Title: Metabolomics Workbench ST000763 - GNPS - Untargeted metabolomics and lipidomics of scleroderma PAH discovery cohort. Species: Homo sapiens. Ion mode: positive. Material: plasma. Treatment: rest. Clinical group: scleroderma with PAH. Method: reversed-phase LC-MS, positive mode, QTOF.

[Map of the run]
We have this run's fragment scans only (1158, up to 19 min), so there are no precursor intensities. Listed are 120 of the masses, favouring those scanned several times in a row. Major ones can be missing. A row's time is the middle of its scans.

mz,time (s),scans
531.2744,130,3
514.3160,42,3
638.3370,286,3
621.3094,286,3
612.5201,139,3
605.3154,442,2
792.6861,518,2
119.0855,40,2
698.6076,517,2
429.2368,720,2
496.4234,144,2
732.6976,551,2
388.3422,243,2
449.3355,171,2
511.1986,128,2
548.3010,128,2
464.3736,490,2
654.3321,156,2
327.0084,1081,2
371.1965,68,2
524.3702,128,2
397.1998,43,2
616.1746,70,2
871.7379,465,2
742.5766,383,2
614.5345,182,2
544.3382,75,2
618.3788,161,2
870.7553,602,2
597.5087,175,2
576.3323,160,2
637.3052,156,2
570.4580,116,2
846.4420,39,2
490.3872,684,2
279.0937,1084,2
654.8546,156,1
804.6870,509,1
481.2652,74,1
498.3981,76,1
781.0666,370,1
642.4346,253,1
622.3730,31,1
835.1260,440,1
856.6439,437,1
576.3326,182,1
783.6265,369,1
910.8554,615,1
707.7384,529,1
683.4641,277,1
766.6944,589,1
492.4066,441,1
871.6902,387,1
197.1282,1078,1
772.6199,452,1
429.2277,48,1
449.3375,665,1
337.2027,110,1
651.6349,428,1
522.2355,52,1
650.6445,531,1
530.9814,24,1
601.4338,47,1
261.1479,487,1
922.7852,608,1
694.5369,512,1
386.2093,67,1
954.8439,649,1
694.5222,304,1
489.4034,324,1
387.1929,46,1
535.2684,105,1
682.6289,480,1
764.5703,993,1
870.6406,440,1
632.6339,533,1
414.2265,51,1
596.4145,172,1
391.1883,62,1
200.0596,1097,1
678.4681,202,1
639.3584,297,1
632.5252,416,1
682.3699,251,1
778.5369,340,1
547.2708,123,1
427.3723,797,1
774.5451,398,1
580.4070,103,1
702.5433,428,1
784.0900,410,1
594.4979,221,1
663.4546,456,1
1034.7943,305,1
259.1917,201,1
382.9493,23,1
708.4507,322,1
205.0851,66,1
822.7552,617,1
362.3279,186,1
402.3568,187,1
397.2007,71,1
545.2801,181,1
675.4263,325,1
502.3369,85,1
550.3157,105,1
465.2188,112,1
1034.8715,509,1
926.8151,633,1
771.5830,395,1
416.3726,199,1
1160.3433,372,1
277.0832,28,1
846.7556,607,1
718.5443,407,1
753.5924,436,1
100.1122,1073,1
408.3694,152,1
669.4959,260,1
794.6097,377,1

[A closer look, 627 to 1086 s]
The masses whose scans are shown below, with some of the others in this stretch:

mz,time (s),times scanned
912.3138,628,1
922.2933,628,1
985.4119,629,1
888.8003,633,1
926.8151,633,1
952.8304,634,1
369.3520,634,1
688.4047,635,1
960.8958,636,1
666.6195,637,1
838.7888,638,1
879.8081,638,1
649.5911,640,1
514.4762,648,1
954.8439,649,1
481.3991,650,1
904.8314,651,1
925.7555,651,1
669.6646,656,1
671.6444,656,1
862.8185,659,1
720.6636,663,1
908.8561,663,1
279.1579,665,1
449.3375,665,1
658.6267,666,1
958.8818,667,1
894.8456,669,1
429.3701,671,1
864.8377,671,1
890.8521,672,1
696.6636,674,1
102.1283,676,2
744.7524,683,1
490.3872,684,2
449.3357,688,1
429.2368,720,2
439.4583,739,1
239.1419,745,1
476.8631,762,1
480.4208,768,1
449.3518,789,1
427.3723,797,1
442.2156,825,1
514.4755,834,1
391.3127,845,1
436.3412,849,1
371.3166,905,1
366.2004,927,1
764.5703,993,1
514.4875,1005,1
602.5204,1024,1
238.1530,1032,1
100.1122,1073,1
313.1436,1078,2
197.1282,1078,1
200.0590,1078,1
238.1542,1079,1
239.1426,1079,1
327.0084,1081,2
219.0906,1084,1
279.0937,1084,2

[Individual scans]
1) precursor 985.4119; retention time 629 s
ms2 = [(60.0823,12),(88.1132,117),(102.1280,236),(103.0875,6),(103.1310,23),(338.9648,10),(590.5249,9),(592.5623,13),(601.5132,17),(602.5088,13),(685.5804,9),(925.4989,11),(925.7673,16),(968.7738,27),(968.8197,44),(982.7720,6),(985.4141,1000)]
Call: Low-mass fragments fit 102.1280 C6H16N+, 88.1132 C5H14N+. No confident formula. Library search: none.

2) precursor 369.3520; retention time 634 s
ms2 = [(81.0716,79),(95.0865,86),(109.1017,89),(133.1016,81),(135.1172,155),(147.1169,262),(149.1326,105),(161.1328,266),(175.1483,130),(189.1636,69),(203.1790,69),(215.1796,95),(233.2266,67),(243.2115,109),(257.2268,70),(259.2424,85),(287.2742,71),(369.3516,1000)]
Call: The ion is C27H45+. Confidence 1.00. Class: Steroids and steroid derivatives. May be an in-source fragment.
Assigned peaks: m/z 369.3516 precursor; m/z 287.2742 C21H35+; m/z 259.2424 C19H31+; m/z 257.2268 C19H29+; m/z 243.2115 C18H27+; m/z 233.2266 C17H29+; m/z 215.1796 C16H23+; m/z 203.1790 C15H23+; m/z 189.1636 C14H21+; m/z 175.1483 C13H19+; m/z 161.1328 C12H17+; m/z 149.1326 C11H17+; m/z 147.1169 C11H15+; m/z 135.1172 C10H15+; m/z 133.1016 C10H13+; m/z 109.1017 C8H13+; m/z 95.0865 C7H11+

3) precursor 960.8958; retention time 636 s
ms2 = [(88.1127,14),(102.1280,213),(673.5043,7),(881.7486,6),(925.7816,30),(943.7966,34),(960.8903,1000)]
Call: Best ion formula, uncertain: C61H118NO6+. Confidence 0.83. Class: Glycerolipids.

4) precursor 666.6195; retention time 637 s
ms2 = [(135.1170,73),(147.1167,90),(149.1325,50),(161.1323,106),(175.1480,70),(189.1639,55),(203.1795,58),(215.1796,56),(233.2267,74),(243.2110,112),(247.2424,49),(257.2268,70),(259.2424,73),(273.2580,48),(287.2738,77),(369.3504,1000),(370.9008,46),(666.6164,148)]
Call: CE 18:2, C45H76O2, [M+NH4]+; cholesteryl ester by its class-specific fragments.
Assigned peaks: m/z 666.6164 precursor; m/z 369.3504 C27H45+; m/z 287.2738 C21H35+; m/z 273.2580 C20H33+; m/z 259.2424 C19H31+; m/z 257.2268 C19H29+; m/z 247.2424 C18H31+; m/z 243.2110 C18H27+; m/z 233.2267 C17H29+; m/z 215.1796 C16H23+; m/z 203.1795 C15H23+; m/z 189.1639 C14H21+; m/z 175.1480 C13H19+; m/z 161.1323 C12H17+; m/z 149.1325 C11H17+; m/z 147.1167 C11H15+; m/z 135.1170 C10H15+

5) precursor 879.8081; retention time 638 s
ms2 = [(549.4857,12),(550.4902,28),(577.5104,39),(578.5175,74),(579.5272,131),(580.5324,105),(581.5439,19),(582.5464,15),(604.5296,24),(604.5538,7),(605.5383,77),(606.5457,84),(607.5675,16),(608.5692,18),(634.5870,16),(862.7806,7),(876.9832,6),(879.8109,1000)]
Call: Best ion formula, uncertain: C54H107N2O6+. This ion alone may not settle the call. Confidence 0.64.
Assigned peaks: m/z 879.8109 precursor; m/z 862.7806 C54H104NO6+; m/z 607.5675 C39H75O4+; m/z 606.5457 C38H72NO4+; m/z 605.5383 C38H71NO4+•; m/z 604.5538 C35H74NO6+; m/z 582.5464 C36H72NO4+; m/z 580.5324 C36H70NO4+; m/z 578.5175 C36H68NO4+; m/z 577.5104 C36H67NO4+•

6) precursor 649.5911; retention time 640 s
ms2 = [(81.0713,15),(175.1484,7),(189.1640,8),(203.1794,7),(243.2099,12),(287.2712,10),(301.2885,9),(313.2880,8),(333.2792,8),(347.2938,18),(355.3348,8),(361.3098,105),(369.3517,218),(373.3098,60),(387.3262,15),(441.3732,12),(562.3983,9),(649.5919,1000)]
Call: Appears at about the same time as scan 4, and the two masses fit one molecule, C45H76O2, as [M+NH4]+ there and [M+H]+ here. Tentatively the lipid CE 18:2 (C45H76O2, [M+H]+). Confidence 0.57.
Assigned peaks: m/z 649.5919 precursor; m/z 441.3732 C30H49O2+; m/z 387.3262 C26H43O2+; m/z 373.3098 C25H41O2+; m/z 369.3517 C27H45+; m/z 361.3098 C24H41O2+; m/z 347.2938 C23H39O2+; m/z 301.2885 C22H37+; m/z 243.2099 C18H27+

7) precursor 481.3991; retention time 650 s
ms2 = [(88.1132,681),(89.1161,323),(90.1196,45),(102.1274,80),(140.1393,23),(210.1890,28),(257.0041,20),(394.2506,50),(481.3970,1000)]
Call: Low-mass fragments fit 102.1274 C6H16N+, 88.1132 C5H14N+. No confident formula. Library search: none.

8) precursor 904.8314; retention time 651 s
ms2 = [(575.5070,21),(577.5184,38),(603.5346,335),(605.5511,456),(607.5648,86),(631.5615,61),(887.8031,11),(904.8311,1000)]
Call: triacylglycerol; TG 54:2; C57H106O6; [M+NH4]+. Sum composition; the individual chains are not resolved.
Assigned peaks: m/z 904.8311 precursor; m/z 607.5648 C39H75O4+; m/z 605.5511 C39H73O4+; m/z 603.5346 C39H71O4+; m/z 577.5184 C37H69O4+; m/z 575.5070 C37H67O4+

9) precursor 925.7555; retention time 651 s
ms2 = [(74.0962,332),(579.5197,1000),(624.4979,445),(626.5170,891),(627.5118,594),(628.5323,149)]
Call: Comes out with scan 8, and the two masses fit one molecule, C57H106O6, as [M+NH4]+ there and [M+K]+ here. So this ion is probably C57H106KO6+.

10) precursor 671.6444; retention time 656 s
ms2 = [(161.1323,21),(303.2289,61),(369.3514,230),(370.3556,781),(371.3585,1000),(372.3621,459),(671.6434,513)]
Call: Best ion formula, uncertain: C44H83N2O2+. This ion alone may not settle the call. Confidence 0.67.
Assigned peaks: m/z 671.6434 precursor; m/z 369.3514 C27H45+

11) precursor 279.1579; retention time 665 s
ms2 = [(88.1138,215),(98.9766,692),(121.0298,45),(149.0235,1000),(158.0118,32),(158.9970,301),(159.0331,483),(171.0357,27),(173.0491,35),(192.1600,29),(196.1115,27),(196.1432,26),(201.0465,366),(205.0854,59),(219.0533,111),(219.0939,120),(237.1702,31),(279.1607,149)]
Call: Likely calcium adduct ion: CaC10H27N2O4+. Confidence 0.73.

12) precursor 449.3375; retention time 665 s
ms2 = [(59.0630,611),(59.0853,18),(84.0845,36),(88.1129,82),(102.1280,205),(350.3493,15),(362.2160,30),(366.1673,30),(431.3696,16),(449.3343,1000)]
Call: Low-mass fragments fit 102.1280 C6H16N+, 88.1129 C5H14N+. No confident formula. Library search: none.

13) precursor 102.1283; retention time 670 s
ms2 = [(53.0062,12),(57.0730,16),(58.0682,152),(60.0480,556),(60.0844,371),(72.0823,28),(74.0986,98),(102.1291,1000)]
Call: Best ion formula, uncertain: C6H16N+. Some main peaks are unassigned, so the spectrum may be mixed.

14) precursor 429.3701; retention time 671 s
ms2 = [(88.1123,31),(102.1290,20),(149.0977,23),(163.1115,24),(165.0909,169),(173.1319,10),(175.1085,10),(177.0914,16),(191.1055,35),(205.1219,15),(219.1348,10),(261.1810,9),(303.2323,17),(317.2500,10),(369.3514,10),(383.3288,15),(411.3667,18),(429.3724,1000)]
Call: Best ion formula, uncertain: C29H49O2+. A better scan would help confirm this. Confidence 0.84.
Assigned peaks: m/z 429.3724 precursor; m/z 383.3288 C27H43O+; m/z 369.3514 C27H45+; m/z 317.2500 C21H33O2+; m/z 303.2323 C20H31O2+; m/z 205.1219 C13H17O2+; m/z 177.0914 C11H13O2+; m/z 173.1319 C13H17+; m/z 165.0909 C10H13O2+; m/z 163.1115 C11H15O+

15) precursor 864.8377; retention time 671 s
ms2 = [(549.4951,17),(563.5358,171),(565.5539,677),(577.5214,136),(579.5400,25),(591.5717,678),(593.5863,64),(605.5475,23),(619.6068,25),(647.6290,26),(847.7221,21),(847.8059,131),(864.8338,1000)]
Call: No confident formula. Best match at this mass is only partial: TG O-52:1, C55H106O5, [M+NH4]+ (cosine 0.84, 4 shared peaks).

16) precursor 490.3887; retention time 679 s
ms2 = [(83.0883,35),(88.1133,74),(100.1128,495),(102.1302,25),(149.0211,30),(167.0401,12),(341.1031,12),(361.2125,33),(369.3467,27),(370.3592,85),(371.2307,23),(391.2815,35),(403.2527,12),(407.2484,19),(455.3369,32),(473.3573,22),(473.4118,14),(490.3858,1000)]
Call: Best ion formula, uncertain: C30H52NO4+. A better scan would help confirm this. Confidence 0.67.
Assigned peaks: m/z 490.3858 precursor; m/z 370.3592 C27H46+•; m/z 100.1128 C6H14N+

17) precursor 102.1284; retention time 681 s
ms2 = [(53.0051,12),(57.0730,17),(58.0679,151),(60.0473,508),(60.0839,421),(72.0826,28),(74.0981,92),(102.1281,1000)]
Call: Best ion formula, uncertain: C6H16N+. Some main peaks are unassigned, so the spectrum may be mixed.

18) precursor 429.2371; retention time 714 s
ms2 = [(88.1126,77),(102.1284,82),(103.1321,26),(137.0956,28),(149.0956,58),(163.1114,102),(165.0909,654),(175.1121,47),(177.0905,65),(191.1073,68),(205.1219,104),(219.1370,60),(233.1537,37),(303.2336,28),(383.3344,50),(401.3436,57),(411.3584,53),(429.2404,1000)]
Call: Low-mass fragments fit 102.1284 C6H16N+, 88.1126 C5H14N+. Ranked ion formulas (unconfirmed): C24H33N2O5+ 0.12. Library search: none.

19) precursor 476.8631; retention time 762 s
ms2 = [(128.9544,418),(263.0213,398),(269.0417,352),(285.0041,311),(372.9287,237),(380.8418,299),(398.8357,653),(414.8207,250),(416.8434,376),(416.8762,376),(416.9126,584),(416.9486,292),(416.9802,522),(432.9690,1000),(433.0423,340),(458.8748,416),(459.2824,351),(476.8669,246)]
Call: Mass differences fit C2H4O2 to 416.8434. No confident formula. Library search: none.

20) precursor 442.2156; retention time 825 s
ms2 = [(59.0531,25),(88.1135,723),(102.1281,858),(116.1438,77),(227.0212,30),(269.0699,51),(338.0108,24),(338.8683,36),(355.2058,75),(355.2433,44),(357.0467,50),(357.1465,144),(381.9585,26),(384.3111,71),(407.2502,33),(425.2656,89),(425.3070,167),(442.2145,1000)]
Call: Low-mass fragments fit 116.1438 C7H18N+, 102.1281 C6H16N+. No confident formula. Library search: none.

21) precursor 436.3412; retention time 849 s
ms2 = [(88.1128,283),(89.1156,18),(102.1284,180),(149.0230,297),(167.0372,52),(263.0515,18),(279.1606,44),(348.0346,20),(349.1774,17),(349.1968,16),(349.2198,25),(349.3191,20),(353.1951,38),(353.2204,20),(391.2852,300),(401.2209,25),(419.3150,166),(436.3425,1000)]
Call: The ion is C26H46NO4+. Confidence 0.99. Class: Benzene and substituted derivatives.
Assigned peaks: m/z 436.3425 precursor; m/z 419.3150 C26H43O4+; m/z 391.2852 C24H39O4+; m/z 279.1606 C16H23O4+; m/z 149.0230 C8H5O3+

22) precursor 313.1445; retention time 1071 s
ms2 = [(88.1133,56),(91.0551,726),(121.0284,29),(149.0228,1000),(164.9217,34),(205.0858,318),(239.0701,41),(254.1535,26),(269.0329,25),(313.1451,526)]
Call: Likely Benzyl butyl phthalate, CCCCOC(=O)c1ccccc1C(=O)OCc1ccccc1 or a close isomer (C19H20O4, [M+H]+). Confidence 0.80. Class: Benzene and substituted derivatives.
Chance of each structure for C19H20O4 [M+H]+: Benzyl butyl phthalate, CCCCOC(=O)c1ccccc1C(=O)OCc1ccccc1 45%; none of these 55%
Assigned peaks: m/z 313.1451 precursor; m/z 239.0701 C15H11O3+; m/z 205.0858 C12H13O3+; m/z 149.0228 C8H5O3+; m/z 91.0551 C7H7+

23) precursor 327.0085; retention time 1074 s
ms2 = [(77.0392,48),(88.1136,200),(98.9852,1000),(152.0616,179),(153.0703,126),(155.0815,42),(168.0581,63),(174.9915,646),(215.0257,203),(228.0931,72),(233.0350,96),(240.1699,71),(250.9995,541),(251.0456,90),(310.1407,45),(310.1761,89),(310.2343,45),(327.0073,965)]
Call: Best ion formula, uncertain: C9H19Cl3O4P+. A better scan would help confirm this.

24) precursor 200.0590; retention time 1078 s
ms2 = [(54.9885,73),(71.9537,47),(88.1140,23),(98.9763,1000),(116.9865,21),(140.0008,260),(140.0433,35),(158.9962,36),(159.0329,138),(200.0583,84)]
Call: Likely calcium adduct ion: CaC7H14NO3+. Confidence 0.58.

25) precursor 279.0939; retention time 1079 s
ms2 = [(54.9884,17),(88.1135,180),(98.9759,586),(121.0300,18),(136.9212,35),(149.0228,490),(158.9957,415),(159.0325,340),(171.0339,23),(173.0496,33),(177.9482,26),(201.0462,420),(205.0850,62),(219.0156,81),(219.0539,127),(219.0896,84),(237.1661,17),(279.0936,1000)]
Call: The ion is C18H16OP+. Some main peaks are unassigned, so the spectrum may be mixed.

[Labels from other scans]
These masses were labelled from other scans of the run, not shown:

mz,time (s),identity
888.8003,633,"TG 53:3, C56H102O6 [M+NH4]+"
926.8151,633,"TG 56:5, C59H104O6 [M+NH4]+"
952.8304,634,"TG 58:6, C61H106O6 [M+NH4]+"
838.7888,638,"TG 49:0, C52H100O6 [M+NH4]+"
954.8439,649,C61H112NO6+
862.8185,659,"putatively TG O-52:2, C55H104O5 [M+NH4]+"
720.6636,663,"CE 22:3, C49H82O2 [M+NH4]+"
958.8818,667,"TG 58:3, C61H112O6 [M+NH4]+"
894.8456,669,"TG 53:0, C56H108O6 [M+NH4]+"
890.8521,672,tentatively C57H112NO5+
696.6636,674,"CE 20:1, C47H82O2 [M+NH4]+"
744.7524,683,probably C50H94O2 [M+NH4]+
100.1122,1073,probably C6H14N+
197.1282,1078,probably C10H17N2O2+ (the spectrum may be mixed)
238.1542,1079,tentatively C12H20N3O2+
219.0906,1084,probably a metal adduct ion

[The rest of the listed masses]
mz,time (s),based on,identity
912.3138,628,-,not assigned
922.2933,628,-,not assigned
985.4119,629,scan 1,not assigned
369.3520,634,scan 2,C27H45+
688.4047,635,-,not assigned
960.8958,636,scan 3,tentatively C61H118NO6+
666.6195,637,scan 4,"CE 18:2, C45H76O2 [M+NH4]+"
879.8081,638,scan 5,tentatively C54H107N2O6+
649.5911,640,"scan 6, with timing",probably [M+H]+ of the molecule that gives 666.6195 (CE 18:2)
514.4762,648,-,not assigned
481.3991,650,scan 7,not assigned
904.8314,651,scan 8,"TG 54:2, C57H106O6 [M+NH4]+"
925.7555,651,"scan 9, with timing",probably [M+K]+ of the molecule that gives 904.8314 (TG 54:2)
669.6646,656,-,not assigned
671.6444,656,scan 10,tentatively C44H83N2O2+
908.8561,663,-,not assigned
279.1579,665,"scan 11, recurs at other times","probably a calcium adduct ion (perhaps background, or a peak's tail)"
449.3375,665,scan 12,not assigned
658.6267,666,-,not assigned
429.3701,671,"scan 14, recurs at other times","tentatively C29H49O2+ (perhaps background, or a peak's tail)"
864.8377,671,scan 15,not assigned
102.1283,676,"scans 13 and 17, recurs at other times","tentatively C6H16N+ (the spectrum may be mixed) (perhaps background, or a peak's tail)"
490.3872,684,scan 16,tentatively C30H52NO4+
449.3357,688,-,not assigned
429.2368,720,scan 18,not assigned
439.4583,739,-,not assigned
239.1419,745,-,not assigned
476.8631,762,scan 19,not assigned
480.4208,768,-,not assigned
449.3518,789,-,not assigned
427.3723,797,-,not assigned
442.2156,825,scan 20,not assigned
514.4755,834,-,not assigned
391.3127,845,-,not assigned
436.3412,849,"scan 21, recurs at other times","C26H46NO4+ (perhaps background, or a peak's tail)"
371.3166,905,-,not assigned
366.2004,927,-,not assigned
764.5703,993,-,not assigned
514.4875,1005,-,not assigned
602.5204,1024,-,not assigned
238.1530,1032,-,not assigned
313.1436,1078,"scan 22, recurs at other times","likely Benzyl butyl phthalate or an isomer, C19H20O4 [M+H]+, usually a lab contaminant (perhaps background, or a peak's tail)"
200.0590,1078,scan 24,probably a calcium adduct ion
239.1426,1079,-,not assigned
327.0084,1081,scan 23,tentatively C9H19Cl3O4P+
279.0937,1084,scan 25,probably C18H16OP+ (the spectrum may be mixed)

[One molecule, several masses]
- At 637 s, 2 masses probably come from one molecule, CE 18:2 (C45H76O2): 666.6195 [M+NH4]+ and 649.5911 [M+H]+.
- At 651 s, 2 masses probably come from one molecule, TG 54:2 (C57H106O6): 904.8314 [M+NH4]+ and 925.7555 [M+K]+.